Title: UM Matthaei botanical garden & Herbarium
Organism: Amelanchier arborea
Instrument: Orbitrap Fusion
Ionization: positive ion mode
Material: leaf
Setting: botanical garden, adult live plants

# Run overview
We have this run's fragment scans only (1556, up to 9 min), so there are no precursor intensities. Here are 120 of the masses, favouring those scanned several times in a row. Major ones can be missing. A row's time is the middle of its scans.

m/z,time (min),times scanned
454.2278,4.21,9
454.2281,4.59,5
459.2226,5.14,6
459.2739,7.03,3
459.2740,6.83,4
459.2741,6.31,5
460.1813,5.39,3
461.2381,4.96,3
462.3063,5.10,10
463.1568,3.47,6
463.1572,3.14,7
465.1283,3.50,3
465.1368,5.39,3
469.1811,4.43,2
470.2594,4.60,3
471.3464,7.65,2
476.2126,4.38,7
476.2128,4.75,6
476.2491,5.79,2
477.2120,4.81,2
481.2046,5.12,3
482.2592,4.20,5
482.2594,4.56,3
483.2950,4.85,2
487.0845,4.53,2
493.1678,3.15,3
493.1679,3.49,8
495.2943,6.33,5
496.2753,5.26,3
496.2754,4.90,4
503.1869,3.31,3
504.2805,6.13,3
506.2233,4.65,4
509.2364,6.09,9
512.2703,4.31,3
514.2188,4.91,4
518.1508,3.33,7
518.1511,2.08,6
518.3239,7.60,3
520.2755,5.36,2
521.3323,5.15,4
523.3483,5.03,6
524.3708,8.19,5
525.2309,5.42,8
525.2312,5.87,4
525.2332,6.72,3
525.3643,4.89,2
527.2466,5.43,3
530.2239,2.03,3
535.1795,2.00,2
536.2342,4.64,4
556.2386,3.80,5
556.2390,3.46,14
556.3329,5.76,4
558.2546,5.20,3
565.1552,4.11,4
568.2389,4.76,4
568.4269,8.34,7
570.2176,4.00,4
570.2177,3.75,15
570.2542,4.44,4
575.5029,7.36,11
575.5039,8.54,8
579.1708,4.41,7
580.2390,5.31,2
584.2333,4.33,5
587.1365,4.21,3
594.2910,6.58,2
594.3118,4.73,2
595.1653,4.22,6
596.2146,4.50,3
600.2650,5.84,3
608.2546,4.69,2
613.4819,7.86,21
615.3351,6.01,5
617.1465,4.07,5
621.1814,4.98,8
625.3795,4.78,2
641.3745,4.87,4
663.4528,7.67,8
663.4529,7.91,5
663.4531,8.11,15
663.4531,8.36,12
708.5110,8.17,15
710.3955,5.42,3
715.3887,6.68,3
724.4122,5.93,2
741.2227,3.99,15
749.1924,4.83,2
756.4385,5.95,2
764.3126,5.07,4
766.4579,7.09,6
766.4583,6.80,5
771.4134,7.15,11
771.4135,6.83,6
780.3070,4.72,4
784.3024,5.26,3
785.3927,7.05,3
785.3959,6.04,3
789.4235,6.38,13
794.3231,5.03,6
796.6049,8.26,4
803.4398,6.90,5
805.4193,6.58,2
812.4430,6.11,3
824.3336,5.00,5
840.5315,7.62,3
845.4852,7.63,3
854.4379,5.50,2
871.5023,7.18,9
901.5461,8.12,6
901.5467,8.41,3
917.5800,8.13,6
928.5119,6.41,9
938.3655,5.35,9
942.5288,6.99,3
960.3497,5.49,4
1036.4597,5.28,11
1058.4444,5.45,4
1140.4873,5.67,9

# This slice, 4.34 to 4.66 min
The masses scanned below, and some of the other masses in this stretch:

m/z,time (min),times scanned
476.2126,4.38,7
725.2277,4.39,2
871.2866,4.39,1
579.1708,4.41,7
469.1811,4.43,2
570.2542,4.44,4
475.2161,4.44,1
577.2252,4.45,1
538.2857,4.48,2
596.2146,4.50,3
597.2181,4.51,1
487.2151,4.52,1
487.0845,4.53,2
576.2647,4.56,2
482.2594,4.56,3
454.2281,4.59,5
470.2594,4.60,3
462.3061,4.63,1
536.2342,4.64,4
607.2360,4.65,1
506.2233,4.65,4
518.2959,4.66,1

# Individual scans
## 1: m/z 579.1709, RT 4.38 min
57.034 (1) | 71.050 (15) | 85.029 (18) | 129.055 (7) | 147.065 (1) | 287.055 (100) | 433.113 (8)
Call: Kaempferitrin, C27H30O14, [M+H]+, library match (level 2). SMILES CC1OC(Oc2cc(O)c3c(=O)c(OC4OC(C)C(O)C(O)C4O)c(-c4ccc(O)cc4)oc3c2)C(O)C(O)C1O No standard was run, so an isomer is possible.
Assigned peaks: m/z 433.113 C21H21O10+ (C6H10O4 lost); m/z 287.055 C15H11O6+; m/z 147.065 C6H11O4+; m/z 129.055 C6H9O3+; m/z 85.029 C4H5O2+; m/z 71.050 C4H7O+; m/z 57.034 C3H5O+

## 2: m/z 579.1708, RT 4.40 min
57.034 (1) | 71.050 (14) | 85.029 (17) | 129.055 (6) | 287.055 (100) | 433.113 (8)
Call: Kaempferitrin, C27H30O14, [M+H]+, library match (level 2). SMILES CC1OC(Oc2cc(O)c3c(=O)c(OC4OC(C)C(O)C(O)C4O)c(-c4ccc(O)cc4)oc3c2)C(O)C(O)C1O No standard was run, so an isomer is possible.
Assigned peaks: m/z 433.113 C21H21O10+ (C6H10O4 lost); m/z 287.055 C15H11O6+; m/z 129.055 C6H9O3+; m/z 85.029 C4H5O2+; m/z 71.050 C4H7O+; m/z 57.034 C3H5O+

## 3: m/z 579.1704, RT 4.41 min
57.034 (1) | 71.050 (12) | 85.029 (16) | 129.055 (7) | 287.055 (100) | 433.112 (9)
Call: C27H30O14, seen as [M+H]+. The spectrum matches Kaempferitrin, C1(C)OC(Oc2cc(O)c3c(=O)c(OC4OC(C)C(O)C(O)C4O)c(-c4ccc(O)cc4)oc3c2)C(O)C(O)C1O (MSI level 2). Regioisomers cannot be ruled out by MS2.
Assigned peaks: m/z 433.112 C21H21O10+ (C6H10O4 lost); m/z 287.055 C15H11O6+; m/z 129.055 C6H9O3+; m/z 85.029 C4H5O2+; m/z 71.050 C4H7O+; m/z 57.034 C3H5O+

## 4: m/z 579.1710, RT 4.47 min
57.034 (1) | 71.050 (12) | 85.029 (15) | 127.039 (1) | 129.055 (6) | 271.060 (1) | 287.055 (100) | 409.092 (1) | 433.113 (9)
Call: [M+H]+ of Kaempferitrin (C27H30O14); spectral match. CC1OC(Oc2cc(O)c3c(=O)c(OC4OC(C)C(O)C(O)C4O)c(-c4ccc(O)cc4)oc3c2)C(O)C(O)C1O Regioisomers cannot be ruled out by MS2.
Assigned peaks: m/z 433.113 C21H21O10+ (C6H10O4 lost); m/z 287.055 C15H11O6+; m/z 129.055 C6H9O3+; m/z 85.029 C4H5O2+; m/z 71.050 C4H7O+; m/z 57.034 C3H5O+

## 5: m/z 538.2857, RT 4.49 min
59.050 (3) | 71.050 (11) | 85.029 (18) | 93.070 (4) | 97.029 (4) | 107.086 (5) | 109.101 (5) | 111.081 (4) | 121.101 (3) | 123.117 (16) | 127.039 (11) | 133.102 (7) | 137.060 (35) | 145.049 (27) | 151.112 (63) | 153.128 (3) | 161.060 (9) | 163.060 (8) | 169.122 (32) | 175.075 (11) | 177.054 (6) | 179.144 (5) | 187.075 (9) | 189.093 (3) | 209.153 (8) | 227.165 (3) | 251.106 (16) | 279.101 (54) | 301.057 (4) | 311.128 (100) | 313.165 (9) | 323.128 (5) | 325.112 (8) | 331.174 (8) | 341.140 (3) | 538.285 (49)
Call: Ion formula probably C24H44NO12+.
Assigned peaks: m/z 538.285 C24H44NO12+ precursor; m/z 313.165 C16H25O6+; m/z 279.101 C18H15O3+; m/z 251.106 C17H15O2+; m/z 209.153 C13H21O2+; m/z 187.075 C12H11O2+; m/z 179.144 C12H19O+; m/z 177.054 C10H9O3+; m/z 175.075 C11H11O2+; m/z 169.122 C10H17O2+; m/z 163.060 C6H11O5+; m/z 161.060 C10H9O2+; m/z 151.112 C10H15O+; m/z 145.049 C6H9O4+; m/z 137.060 C8H9O2+; m/z 133.102 C10H13+; m/z 127.039 C6H7O3+; m/z 123.117 C9H15+; m/z 109.101 C8H13+; m/z 107.086 C8H11+; m/z 97.029 C5H5O2+; m/z 85.029 C4H5O2+; m/z 71.050 C4H7O+

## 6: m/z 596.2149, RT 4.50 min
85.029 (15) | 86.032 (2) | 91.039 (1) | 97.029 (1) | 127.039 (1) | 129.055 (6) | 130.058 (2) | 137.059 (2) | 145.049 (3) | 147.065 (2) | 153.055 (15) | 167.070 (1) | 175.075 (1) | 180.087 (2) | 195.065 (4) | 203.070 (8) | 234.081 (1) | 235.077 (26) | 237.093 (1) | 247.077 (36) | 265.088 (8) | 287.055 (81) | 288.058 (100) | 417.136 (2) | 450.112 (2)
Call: Fragments with one fitting formula: 153.055 C8H9O3+, 129.055 C6H9O3+, 85.029 C4H5O2+.

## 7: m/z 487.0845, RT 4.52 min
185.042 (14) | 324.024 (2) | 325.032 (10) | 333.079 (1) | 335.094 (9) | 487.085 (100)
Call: [M+Na]+ of C21H20O12; probably Hyperoside, O=c1c(OC2OC(CO)C(O)C(O)C2O)c(-c2ccc(O)c(O)c2)oc2cc(O)cc(O)c12 or a near isomer.
Ranked candidates for C21H20O12 [M+Na]+: Hyperoside, O=c1c(OC2OC(CO)C(O)C(O)C2O)c(-c2ccc(O)c(O)c2)oc2cc(O)cc(O)c12 (17%); Isoquercitroside, O=c1c(OC2OC(C(O)CO)C(O)C2O)c(-c2ccc(O)c(O)c2)oc2cc(O)cc(O)c12 (8%); not listed (75%)
Assigned peaks: m/z 487.085 C21H20NaO12+ precursor; m/z 325.032 C15H10NaO7+ (C6H10O5 lost); m/z 324.024 C15H9NaO7+•; m/z 185.042 C6H10NaO5+

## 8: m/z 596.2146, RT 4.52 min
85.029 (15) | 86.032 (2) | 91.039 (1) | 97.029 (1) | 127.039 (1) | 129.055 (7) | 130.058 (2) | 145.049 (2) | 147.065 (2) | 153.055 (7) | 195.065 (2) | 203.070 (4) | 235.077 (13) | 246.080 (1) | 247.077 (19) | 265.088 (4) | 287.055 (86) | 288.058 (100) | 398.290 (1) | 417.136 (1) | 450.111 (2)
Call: Fragments with one fitting formula: 153.055 C8H9O3+, 129.055 C6H9O3+, 85.029 C4H5O2+.

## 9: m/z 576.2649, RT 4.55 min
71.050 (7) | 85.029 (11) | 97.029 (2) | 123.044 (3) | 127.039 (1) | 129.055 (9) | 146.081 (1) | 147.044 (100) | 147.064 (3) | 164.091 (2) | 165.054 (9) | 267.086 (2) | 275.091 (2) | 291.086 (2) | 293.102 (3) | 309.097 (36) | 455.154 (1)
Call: C26H42NO13+; most likely C26H38O13 as [M+NH4]+. No structure assigned.
Assigned peaks: m/z 309.097 C15H17O7+; m/z 165.054 C9H9O3+; m/z 147.044 C9H7O2+; m/z 129.055 C6H9O3+; m/z 85.029 C4H5O2+; m/z 71.050 C4H7O+

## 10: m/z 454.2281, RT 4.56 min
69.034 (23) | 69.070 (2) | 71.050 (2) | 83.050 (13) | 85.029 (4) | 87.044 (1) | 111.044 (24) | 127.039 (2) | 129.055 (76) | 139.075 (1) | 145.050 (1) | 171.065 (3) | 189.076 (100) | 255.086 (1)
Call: C19H36NO11+; most likely C19H32O11 as [M+NH4]+. No structure assigned.
Assigned peaks: m/z 189.076 C8H13O5+; m/z 129.055 C6H9O3+; m/z 111.044 C6H7O2+; m/z 83.050 C5H7O+; m/z 69.034 C4H5O+

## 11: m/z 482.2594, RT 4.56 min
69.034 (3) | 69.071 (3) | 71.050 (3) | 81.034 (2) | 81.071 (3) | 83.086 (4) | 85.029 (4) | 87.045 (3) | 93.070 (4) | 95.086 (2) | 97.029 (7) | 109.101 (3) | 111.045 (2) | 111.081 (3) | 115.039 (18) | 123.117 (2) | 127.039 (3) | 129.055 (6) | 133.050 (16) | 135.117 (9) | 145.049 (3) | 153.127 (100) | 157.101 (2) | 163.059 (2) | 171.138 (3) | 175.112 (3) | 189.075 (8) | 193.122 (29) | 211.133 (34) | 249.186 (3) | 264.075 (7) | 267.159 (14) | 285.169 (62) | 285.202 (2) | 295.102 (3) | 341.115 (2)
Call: C21H40NO11+; most likely C21H36O11 as [M+NH4]+. No structure assigned.
Assigned peaks: m/z 285.169 C15H25O5+ (C6H15NO6 lost); m/z 211.133 C12H19O3+; m/z 193.122 C12H17O2+; m/z 189.075 C8H13O5+; m/z 153.127 C10H17O+; m/z 135.117 C10H15+; m/z 133.050 C5H9O4+; m/z 129.055 C6H9O3+; m/z 115.039 C5H7O3+; m/z 97.029 C5H5O2+; m/z 85.029 C4H5O2+

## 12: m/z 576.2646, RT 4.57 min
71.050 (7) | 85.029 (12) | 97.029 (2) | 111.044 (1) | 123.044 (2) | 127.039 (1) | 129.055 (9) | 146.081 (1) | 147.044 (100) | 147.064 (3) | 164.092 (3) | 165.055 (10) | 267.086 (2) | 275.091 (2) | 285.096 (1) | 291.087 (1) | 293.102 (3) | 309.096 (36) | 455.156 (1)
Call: C26H42NO13+; most likely C26H38O13 as [M+NH4]+. No structure assigned.
Assigned peaks: m/z 309.096 C15H17O7+; m/z 165.055 C9H9O3+; m/z 147.044 C9H7O2+; m/z 129.055 C6H9O3+; m/z 85.029 C4H5O2+; m/z 71.050 C4H7O+

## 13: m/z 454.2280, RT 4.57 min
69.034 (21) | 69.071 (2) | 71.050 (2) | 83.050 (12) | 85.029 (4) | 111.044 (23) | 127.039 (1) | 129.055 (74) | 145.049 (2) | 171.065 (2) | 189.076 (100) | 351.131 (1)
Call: C19H36NO11+; most likely C19H32O11 as [M+NH4]+. No structure assigned. Class: Fatty Acyls.
Assigned peaks: m/z 189.076 C8H13O5+; m/z 129.055 C6H9O3+; m/z 111.044 C6H7O2+; m/z 85.029 C4H5O2+; m/z 83.050 C5H7O+; m/z 69.034 C4H5O+

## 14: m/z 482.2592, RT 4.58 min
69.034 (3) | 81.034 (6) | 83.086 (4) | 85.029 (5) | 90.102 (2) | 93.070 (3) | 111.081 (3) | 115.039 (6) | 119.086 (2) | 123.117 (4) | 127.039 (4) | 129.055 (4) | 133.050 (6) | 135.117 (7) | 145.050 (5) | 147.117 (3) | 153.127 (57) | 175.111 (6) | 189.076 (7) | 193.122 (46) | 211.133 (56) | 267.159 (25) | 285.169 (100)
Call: C21H40NO11+; most likely C21H36O11 as [M+NH4]+. No structure assigned.
Assigned peaks: m/z 285.169 C15H25O5+ (C6H15NO6 lost); m/z 211.133 C12H19O3+; m/z 193.122 C12H17O2+; m/z 189.076 C8H13O5+; m/z 175.111 C12H15O+; m/z 153.127 C10H17O+; m/z 145.050 C6H9O4+; m/z 135.117 C10H15+; m/z 133.050 C5H9O4+; m/z 123.117 C9H15+; m/z 115.039 C5H7O3+; m/z 85.029 C4H5O2+; m/z 83.086 C6H11+; m/z 81.034 C5H5O+

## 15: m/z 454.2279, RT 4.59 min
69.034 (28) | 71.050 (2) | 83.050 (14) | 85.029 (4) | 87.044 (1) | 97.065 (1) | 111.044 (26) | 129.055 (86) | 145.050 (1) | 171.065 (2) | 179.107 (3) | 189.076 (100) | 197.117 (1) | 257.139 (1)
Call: C19H36NO11+; most likely C19H32O11 as [M+NH4]+. No structure assigned. Class: Fatty Acyls.
Assigned peaks: m/z 189.076 C8H13O5+; m/z 129.055 C6H9O3+; m/z 111.044 C6H7O2+; m/z 83.050 C5H7O+; m/z 69.034 C4H5O+

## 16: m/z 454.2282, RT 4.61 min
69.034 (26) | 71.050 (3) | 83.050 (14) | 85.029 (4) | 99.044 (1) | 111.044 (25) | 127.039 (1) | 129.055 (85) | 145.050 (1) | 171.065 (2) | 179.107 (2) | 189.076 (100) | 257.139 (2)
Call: C19H36NO11+; most likely C19H32O11 as [M+NH4]+. No structure assigned.
Assigned peaks: m/z 189.076 C8H13O5+; m/z 129.055 C6H9O3+; m/z 111.044 C6H7O2+; m/z 83.050 C5H7O+; m/z 69.034 C4H5O+

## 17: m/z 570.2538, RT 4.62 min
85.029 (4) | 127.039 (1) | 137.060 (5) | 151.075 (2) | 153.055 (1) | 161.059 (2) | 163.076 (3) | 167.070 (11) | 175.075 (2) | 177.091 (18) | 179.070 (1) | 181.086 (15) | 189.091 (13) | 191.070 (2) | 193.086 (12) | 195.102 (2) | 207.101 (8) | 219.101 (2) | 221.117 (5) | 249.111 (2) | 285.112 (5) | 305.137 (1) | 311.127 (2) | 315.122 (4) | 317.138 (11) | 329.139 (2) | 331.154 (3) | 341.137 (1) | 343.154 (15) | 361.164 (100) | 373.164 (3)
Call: Tentatively COc1cc(C2Oc3c(OC)cc(CCCO)cc3C2COC2OC(CO)C(O)C(O)C2O)cc(OC)c1O or a related isomer (C27H36O12, [M+NH4]+).
Assigned peaks: m/z 361.164 C20H25O6+; m/z 343.154 C20H23O5+; m/z 317.138 C18H21O5+; m/z 285.112 C17H17O4+; m/z 221.117 C13H17O3+; m/z 207.101 C12H15O3+; m/z 193.086 C11H13O3+; m/z 189.091 C12H13O2+; m/z 181.086 C10H13O3+; m/z 177.091 C11H13O2+; m/z 167.070 C9H11O3+; m/z 137.060 C8H9O2+

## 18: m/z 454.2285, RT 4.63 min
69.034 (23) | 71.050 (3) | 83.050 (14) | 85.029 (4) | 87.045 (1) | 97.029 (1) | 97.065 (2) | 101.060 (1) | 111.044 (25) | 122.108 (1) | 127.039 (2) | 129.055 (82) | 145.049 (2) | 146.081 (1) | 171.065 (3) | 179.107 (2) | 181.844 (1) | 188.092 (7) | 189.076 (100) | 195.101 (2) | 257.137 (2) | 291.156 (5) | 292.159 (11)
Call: C19H36NO11+; most likely C19H32O11 as [M+NH4]+. No structure assigned.
Assigned peaks: m/z 189.076 C8H13O5+; m/z 188.092 C8H14NO4+; m/z 129.055 C6H9O3+; m/z 111.044 C6H7O2+; m/z 85.029 C4H5O2+; m/z 83.050 C5H7O+; m/z 69.034 C4H5O+

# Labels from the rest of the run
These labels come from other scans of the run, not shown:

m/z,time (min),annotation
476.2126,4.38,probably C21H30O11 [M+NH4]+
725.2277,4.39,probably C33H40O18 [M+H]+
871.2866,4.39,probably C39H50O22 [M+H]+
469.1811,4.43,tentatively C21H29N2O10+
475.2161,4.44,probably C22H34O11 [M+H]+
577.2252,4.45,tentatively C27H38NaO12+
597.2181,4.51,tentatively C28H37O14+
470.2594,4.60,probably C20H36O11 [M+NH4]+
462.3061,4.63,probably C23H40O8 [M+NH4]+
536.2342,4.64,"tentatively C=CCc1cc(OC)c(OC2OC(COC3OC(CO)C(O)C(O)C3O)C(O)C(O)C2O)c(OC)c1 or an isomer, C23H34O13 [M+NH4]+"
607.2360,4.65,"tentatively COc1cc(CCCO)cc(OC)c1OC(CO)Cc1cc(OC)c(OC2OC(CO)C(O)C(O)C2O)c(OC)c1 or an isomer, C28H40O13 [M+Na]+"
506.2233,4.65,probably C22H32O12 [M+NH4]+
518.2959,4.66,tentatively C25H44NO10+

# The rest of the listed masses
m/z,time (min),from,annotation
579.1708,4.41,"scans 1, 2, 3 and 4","putatively Kaempferitrin or an isomer, C27H30O14 [M+H]+"
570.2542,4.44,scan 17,"tentatively COc1cc(C2Oc3c(OC)cc(CCCO)cc3C2COC2OC(CO)C(O)C(O)C2O)cc(OC)c1O or an isomer, C27H36O12 [M+NH4]+"
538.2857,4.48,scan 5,tentatively C24H44NO12+
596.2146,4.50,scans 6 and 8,unlabelled
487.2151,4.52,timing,probably [M+Na]+ of the molecule that gives 482.2594 (C21H36O11)
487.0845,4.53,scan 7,"likely Hyperoside or an isomer, C21H20O12 [M+Na]+"
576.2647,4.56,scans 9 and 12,probably C26H38O13 [M+NH4]+
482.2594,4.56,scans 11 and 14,probably C21H36O11 [M+NH4]+
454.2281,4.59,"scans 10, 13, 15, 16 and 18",probably C19H32O11 [M+NH4]+

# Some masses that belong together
- At 4.56 min, 2 masses probably come from one molecule, C21H36O11: 482.2594 [M+NH4]+ and 487.2151 [M+Na]+.